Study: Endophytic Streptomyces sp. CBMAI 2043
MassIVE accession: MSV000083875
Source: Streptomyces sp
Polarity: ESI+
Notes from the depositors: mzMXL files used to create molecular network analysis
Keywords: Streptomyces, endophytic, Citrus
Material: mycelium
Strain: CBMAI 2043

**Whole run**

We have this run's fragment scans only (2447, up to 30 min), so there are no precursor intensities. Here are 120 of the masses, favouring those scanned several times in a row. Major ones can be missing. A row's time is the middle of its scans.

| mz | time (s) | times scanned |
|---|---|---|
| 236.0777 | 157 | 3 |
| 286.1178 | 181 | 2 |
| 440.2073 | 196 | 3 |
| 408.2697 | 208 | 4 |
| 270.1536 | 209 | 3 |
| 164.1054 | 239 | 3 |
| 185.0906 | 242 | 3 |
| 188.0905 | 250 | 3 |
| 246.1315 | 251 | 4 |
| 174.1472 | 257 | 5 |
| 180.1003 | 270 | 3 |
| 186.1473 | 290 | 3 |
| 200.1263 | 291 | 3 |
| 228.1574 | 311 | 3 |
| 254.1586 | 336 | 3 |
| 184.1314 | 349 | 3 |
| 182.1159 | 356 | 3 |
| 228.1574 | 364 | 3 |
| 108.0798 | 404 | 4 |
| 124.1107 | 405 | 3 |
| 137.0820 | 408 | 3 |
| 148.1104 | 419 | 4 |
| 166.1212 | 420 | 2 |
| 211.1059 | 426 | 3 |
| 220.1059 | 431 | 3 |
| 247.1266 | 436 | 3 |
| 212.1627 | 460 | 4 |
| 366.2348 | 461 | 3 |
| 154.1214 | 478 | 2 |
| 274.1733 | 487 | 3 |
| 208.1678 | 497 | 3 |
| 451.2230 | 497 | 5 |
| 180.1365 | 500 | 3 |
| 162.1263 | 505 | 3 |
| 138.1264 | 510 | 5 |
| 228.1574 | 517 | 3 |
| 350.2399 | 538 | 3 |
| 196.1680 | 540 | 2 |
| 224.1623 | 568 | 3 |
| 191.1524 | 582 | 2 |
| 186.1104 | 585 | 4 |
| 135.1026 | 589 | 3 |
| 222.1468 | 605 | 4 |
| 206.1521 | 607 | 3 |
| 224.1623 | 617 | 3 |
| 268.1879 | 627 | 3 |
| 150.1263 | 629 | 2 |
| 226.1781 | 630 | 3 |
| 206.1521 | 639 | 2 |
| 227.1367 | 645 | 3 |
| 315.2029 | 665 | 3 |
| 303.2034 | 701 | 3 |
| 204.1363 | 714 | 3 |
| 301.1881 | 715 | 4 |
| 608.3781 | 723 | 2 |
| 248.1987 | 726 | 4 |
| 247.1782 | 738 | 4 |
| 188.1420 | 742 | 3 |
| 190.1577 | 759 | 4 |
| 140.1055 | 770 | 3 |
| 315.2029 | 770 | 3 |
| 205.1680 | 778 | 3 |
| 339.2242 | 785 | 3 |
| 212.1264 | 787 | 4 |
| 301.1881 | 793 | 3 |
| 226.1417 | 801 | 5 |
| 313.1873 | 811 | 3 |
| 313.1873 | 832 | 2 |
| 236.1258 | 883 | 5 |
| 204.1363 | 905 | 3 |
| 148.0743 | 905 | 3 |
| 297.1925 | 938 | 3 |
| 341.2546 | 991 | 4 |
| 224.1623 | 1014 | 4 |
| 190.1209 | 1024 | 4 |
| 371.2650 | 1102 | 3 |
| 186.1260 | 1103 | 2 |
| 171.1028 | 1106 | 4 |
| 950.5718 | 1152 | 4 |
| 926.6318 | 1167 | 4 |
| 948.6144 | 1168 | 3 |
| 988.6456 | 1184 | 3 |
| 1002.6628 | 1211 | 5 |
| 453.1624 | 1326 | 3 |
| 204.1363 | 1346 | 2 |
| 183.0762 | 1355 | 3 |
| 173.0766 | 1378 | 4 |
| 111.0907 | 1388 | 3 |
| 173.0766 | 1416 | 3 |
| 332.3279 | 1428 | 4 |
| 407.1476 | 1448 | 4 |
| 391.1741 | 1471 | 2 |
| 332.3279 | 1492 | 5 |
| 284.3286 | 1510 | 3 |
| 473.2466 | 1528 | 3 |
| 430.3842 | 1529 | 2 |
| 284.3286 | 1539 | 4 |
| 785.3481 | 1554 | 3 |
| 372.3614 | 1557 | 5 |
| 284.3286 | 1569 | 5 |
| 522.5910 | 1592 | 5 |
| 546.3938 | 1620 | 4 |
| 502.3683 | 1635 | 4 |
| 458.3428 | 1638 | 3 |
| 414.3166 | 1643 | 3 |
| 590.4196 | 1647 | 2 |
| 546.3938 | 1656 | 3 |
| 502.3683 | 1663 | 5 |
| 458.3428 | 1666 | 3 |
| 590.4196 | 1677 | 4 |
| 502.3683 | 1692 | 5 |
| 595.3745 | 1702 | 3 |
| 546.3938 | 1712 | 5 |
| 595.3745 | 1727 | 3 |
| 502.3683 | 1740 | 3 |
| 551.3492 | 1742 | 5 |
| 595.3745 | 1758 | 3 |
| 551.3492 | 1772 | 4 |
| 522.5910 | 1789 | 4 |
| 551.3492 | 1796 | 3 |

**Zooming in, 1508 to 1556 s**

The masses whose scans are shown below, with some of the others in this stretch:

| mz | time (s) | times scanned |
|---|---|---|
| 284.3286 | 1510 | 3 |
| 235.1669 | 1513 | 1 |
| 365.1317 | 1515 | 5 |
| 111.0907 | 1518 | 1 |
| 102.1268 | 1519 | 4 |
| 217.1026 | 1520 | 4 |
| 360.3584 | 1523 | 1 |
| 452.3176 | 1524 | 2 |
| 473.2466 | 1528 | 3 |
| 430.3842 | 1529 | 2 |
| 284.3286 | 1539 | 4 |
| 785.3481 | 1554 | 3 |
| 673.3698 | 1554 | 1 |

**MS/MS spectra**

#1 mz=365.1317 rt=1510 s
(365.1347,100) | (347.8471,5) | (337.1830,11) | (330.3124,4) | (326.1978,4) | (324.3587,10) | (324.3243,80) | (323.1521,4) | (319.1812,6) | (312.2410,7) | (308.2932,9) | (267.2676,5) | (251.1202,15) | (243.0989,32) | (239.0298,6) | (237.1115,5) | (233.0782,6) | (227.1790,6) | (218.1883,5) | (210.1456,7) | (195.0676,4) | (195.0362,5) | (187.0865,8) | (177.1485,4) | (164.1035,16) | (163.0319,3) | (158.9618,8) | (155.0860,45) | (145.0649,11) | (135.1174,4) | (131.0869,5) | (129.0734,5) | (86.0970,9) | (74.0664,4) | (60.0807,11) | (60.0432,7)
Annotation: Low-mass fragments fit 155.0860 C12H11+, 86.0970 C5H12N+, 60.0807 C3H10N+.

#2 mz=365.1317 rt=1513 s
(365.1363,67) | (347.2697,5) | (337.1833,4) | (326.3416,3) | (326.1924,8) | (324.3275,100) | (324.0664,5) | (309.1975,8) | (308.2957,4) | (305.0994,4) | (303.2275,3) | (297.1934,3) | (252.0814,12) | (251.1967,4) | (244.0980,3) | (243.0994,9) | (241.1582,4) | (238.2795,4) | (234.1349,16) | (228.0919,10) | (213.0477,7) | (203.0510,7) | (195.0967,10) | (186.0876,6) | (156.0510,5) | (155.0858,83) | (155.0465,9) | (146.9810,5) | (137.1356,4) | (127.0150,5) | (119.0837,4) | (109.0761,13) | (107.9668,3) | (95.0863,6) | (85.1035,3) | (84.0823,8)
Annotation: Tentative composition C20H22NaO5+. This scan alone may not settle the call.

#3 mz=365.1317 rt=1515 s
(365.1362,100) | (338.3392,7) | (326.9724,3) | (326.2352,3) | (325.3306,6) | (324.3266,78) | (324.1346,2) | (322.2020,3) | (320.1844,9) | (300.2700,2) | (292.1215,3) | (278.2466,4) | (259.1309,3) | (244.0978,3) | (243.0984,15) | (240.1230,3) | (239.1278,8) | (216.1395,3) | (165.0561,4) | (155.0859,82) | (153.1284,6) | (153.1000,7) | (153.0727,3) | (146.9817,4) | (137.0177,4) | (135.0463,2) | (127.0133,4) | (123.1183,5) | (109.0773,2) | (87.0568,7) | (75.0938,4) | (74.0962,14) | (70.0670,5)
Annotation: Tentative composition C20H22NaO5+. This scan alone may not settle the call.

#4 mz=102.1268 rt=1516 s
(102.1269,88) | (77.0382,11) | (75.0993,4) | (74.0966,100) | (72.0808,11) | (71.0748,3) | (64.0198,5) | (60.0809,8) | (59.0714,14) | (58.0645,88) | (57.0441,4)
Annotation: Tentatively Triethylamine, CCN(CC)CC (C6H15N, [M+H]+). Confidence 0.63. Likely class: Organonitrogen compounds.
Peak formulas, by exact mass:
- m/z 58.0645 C3H8N+ (loss of C3H8)
- m/z 60.0809 C3H10N+ (loss of C3H6)
- m/z 72.0808 C4H10N+ (loss of C2H6)
- m/z 74.0966 C4H12N+ (loss of C2H4)
- m/z 102.1269 C6H16N+ (precursor)
Structure candidates for C6H15N [M+H]+, most likely first:
- Triethylamine, CCN(CC)CC, p=0.63
- not listed, p=0.37

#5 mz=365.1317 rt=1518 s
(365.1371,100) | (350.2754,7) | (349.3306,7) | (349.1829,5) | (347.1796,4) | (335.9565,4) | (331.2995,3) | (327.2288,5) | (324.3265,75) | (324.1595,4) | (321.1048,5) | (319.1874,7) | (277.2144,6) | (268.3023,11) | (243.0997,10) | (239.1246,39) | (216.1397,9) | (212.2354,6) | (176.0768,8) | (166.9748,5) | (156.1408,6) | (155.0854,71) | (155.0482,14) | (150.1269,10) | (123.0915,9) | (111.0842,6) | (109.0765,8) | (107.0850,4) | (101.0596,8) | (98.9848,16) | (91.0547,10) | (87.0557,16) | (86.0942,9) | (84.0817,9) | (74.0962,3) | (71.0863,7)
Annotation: Low-mass fragments fit 155.0854 C12H11+, 123.0915 C7H11N2+, 109.0765 C6H9N2+, 107.0850 C8H11+, 91.0547 C7H7+, 87.0557 C3H7N2O+, 71.0863 C5H11+.

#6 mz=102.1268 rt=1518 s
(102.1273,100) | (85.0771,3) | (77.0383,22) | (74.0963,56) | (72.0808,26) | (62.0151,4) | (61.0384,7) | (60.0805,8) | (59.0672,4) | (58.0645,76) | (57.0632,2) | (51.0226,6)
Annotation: Tentatively Triethylamine, CCN(CC)CC (C6H15N, [M+H]+). Confidence 0.63. Likely class: Organonitrogen compounds.
Peak formulas, by exact mass:
- m/z 58.0645 C3H8N+ (loss of C3H8)
- m/z 60.0805 C3H10N+ (loss of C3H6)
- m/z 72.0808 C4H10N+ (loss of C2H6)
- m/z 74.0963 C4H12N+ (loss of C2H4)
- m/z 102.1273 C6H16N+ (precursor)
Structure candidates for C6H15N [M+H]+, most likely first:
- Triethylamine, CCN(CC)CC, p=0.63
- not listed, p=0.37

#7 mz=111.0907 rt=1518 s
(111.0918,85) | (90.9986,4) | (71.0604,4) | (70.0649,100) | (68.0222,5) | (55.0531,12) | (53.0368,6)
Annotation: Ion formula C6H11N2+; adduct and structure open. Confidence 1.00.
Peak formulas, by exact mass:
- m/z 70.0649 C4H8N+ (loss of C2H3N)
- m/z 111.0918 C6H11N2+ (precursor)

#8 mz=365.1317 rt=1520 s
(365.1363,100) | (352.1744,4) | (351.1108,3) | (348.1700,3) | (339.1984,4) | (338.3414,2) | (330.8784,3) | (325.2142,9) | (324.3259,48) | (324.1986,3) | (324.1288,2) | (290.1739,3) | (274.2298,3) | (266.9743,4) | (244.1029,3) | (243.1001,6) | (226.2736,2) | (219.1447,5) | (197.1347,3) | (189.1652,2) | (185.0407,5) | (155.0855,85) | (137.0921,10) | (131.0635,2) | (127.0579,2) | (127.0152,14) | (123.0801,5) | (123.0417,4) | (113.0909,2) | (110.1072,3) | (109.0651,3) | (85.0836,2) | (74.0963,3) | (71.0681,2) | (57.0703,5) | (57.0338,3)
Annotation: Tentative composition C20H22NaO5+. This scan alone may not settle the call. Confidence 0.73.
Peak formulas, by exact mass:
- m/z 57.0338 C3H5O+
- m/z 57.0703 C4H9+
- m/z 123.0417 C5H8NaO2+
- m/z 123.0801 C8H11O+
- m/z 127.0152 C7H4NaO+
- m/z 155.0855 C12H11+
- m/z 243.1001 C13H16NaO3+ (loss of C7H6O2)
- m/z 365.1363 C20H22NaO5+ (precursor)

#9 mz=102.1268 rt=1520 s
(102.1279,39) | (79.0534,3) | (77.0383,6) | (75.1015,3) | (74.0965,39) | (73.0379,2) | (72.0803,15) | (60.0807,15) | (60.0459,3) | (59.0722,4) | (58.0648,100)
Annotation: Tentatively Triethylamine, CCN(CC)CC (C6H15N, [M+H]+). Confidence 0.63. Likely class: Organonitrogen compounds.
Peak formulas, by exact mass:
- m/z 58.0648 C3H8N+ (loss of C3H8)
- m/z 60.0807 C3H10N+ (loss of C3H6)
- m/z 72.0803 C4H10N+ (loss of C2H6)
- m/z 74.0965 C4H12N+ (loss of C2H4)
- m/z 102.1279 C6H16N+ (precursor)
Structure candidates for C6H15N [M+H]+, most likely first:
- Triethylamine, CCN(CC)CC, p=0.63
- not listed, p=0.37

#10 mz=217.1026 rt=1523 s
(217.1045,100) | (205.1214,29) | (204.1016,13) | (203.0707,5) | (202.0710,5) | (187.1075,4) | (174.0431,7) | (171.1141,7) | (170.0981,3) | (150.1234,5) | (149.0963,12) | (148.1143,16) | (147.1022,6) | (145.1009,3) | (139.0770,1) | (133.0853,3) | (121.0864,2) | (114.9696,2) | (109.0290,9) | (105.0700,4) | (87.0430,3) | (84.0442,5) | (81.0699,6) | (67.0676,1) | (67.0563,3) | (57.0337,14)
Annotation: Low-mass fragments fit 150.1234 C5H16N3O2+, 145.1009 C11H13+, 57.0337 C3H5O+.

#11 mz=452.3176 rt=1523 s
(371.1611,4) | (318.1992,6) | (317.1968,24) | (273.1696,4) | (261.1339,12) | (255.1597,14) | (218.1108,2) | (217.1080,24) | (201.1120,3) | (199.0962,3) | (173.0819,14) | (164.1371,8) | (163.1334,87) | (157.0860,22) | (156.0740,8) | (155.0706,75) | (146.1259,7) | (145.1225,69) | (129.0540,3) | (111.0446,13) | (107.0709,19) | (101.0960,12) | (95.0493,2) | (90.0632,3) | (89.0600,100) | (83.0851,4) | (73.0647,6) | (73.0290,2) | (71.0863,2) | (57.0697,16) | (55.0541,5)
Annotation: [M+NH4]+ of C22H42O8, probably Bis[2-(2-butoxyethoxy)ethyl] hexandioate, CCCCOCCOCCOC(=O)CCCCC(=O)OCCOCCOCCCC. Confidence 0.71.
Peak formulas, by exact mass:
- m/z 55.0541 C4H7+
- m/z 57.0697 C4H9+ (*CCCC)
- m/z 73.0647 C4H9O+ (*OCCCC)
- m/z 89.0600 C4H9O2+
- m/z 101.0960 C6H13O+ (*CCOCCCC)
- m/z 107.0709 C4H11O3+
- m/z 111.0446 C6H7O2+
- m/z 145.1225 C8H17O2+ (*CCOCCOCCCC)
- m/z 155.0706 C8H11O3+
- m/z 157.0860 C8H13O3+
- m/z 163.1334 C8H19O3+ (*OCCOCCOCCCC)
- m/z 173.0819 C8H13O4+
- m/z 217.1080 C10H17O5+
Structure candidates for C22H42O8 [M+NH4]+, most likely first:
- Bis[2-(2-butoxyethoxy)ethyl] hexandioate, CCCCOCCOCCOC(=O)CCCCC(=O)OCCOCCOCCCC, p=0.71
- bis[2-(2-butoxyethoxy)ethyl] 2-propylpropanedioate, CCCCOCCOCCOC(=O)C(CCC)C(=O)OCCOCCOCCCC, p=0.03
- not listed, p=0.26

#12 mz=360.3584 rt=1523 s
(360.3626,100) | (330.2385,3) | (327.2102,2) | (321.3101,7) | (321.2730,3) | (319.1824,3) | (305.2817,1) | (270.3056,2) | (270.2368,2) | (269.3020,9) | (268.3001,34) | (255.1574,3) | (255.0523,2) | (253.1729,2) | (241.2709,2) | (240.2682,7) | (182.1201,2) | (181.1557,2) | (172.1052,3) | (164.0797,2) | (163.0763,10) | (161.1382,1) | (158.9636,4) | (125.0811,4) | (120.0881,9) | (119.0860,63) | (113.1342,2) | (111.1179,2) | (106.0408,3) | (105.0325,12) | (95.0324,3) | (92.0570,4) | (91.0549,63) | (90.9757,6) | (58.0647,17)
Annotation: Likely Cetalkonium, CCCCCCCCCCCCCCCC[N+](C)(C)Cc1ccccc1 or a close isomer (C25H46N, [M]+). Confidence 0.89. Likely class: Benzene and substituted derivatives.
Peak formulas, by exact mass:
- m/z 58.0647 C3H8N+
- m/z 91.0549 C7H7+
- m/z 119.0860 C9H11+
- m/z 240.2682 C16H34N+ (loss of C9H12)
- m/z 268.3001 C18H38N+ (loss of C7H8)
- m/z 360.3626 C25H46N+ (precursor)

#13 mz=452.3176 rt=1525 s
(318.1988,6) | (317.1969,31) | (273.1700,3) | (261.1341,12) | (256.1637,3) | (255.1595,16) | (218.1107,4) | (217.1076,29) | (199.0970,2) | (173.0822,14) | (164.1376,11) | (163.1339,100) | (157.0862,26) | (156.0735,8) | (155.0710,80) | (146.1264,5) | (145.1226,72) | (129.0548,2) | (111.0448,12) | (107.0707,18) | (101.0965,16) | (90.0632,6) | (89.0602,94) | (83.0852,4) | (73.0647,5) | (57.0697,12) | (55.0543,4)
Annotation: [M+NH4]+ of C22H42O8, probably Bis[2-(2-butoxyethoxy)ethyl] hexandioate, CCCCOCCOCCOC(=O)CCCCC(=O)OCCOCCOCCCC. Confidence 0.71.
Peak formulas, by exact mass:
- m/z 57.0697 C4H9+ (*CCCC)
- m/z 73.0647 C4H9O+ (*OCCCC)
- m/z 83.0852 C6H11+
- m/z 89.0602 C4H9O2+
- m/z 101.0965 C6H13O+ (*CCOCCCC)
- m/z 107.0707 C4H11O3+
- m/z 111.0448 C6H7O2+
- m/z 145.1226 C8H17O2+ (*CCOCCOCCCC)
- m/z 155.0710 C8H11O3+
- m/z 157.0862 C8H13O3+
- m/z 163.1339 C8H19O3+ (*OCCOCCOCCCC)
- m/z 217.1076 C10H17O5+
Structure candidates for C22H42O8 [M+NH4]+, most likely first:
- Bis[2-(2-butoxyethoxy)ethyl] hexandioate, CCCCOCCOCCOC(=O)CCCCC(=O)OCCOCCOCCCC, p=0.71
- bis[2-(2-butoxyethoxy)ethyl] 2-propylpropanedioate, CCCCOCCOCCOC(=O)C(CCC)C(=O)OCCOCCOCCCC, p=0.03
- not listed, p=0.26

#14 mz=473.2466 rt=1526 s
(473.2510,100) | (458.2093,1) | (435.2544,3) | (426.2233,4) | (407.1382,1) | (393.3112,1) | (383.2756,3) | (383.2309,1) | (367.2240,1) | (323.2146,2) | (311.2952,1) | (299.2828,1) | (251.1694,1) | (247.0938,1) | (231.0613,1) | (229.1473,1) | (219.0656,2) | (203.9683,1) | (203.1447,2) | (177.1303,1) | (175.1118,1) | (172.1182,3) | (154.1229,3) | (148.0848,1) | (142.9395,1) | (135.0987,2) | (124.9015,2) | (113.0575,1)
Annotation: Appears at about the same time as scan 11, and the two masses fit one molecule, C22H42O8, as [M+NH4]+ there and [M+K]+ here. The ion is then C22H42KO8+.

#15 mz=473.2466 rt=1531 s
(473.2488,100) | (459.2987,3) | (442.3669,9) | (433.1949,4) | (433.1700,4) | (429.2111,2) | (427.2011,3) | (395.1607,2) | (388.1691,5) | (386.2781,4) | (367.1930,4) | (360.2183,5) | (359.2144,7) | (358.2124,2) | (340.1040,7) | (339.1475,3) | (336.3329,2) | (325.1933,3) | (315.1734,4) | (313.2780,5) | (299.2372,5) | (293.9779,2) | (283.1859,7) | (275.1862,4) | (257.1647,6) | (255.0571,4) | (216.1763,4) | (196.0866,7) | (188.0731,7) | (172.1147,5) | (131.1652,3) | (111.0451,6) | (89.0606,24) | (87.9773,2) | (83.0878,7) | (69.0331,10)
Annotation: Appears at about the same time as scan 11, and the two masses fit one molecule, C22H42O8, as [M+NH4]+ there and [M+K]+ here. So this ion is probably C22H42KO8+.

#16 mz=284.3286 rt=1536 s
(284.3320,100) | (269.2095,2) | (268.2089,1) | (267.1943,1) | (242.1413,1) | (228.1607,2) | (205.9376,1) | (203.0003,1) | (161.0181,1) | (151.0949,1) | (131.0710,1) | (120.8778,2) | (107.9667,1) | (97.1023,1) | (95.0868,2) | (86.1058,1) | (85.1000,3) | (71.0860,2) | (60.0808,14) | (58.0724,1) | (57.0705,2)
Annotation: Ion formula C19H42N+; adduct and structure open. Confidence 1.00. Likely class: Organonitrogen compounds.
Peak formulas, by exact mass:
- m/z 57.0705 C4H9+
- m/z 60.0808 C3H10N+
- m/z 71.0860 C5H11+
- m/z 284.3320 C19H42N+ (precursor)

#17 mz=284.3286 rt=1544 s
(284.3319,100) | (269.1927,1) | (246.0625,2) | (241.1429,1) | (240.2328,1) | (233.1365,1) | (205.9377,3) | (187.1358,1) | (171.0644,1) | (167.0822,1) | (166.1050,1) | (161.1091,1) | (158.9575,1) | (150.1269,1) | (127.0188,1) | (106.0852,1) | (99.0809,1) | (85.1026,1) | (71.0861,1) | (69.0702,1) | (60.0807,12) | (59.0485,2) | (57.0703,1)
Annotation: Ion formula C19H42N+; adduct and structure open. Confidence 0.99. Likely class: Organonitrogen compounds.
Peak formulas, by exact mass:
- m/z 57.0703 C4H9+
- m/z 60.0807 C3H10N+
- m/z 69.0702 C5H9+
- m/z 71.0861 C5H11+
- m/z 284.3319 C19H42N+ (precursor)

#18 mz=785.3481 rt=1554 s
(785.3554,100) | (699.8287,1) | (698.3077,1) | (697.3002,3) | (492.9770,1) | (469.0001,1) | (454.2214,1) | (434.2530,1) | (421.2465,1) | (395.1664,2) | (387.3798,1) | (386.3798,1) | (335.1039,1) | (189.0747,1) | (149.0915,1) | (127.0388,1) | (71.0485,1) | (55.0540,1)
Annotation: Low-mass fragments fit 149.0915 C5H13N2O3+, 55.0540 C4H7+.

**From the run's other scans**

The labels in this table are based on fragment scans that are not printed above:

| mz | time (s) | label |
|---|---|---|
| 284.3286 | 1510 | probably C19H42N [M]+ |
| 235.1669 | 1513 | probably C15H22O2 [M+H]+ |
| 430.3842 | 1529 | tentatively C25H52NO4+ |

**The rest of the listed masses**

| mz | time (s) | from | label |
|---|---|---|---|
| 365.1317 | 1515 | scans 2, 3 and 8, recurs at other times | tentatively C20H22NaO5+ (perhaps background, or a peak's tail) |
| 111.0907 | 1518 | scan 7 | C6H11N2+ |
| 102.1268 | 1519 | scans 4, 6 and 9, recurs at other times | tentatively Triethylamine, C6H15N [M+H]+, usually a lab contaminant (perhaps background, or a peak's tail) |
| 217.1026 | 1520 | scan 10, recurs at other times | unlabelled (perhaps background, or a peak's tail) |
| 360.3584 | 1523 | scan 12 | likely Cetalkonium or an isomer, C25H46N [M]+, usually a lab contaminant |
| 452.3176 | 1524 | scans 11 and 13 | likely Bis[2-(2-butoxyethoxy)ethyl] hexandioate, C22H42O8 [M+NH4]+, usually a lab contaminant |
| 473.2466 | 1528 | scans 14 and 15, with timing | probably [M+K]+ of the molecule that gives 452.3176 (likely Bis[2-(2-butoxyethoxy)ethyl] hexandioate), usually a lab contaminant |
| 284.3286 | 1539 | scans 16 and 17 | C19H42N+ |
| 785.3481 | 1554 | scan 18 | unlabelled |
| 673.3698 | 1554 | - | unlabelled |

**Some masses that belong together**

- At 1524 s, 2 masses probably come from one molecule, likely Bis[2-(2-butoxyethoxy)ethyl] hexandioate (C22H42O8), usually a lab contaminant: 452.3176 [M+NH4]+ and 473.2466 [M+K]+.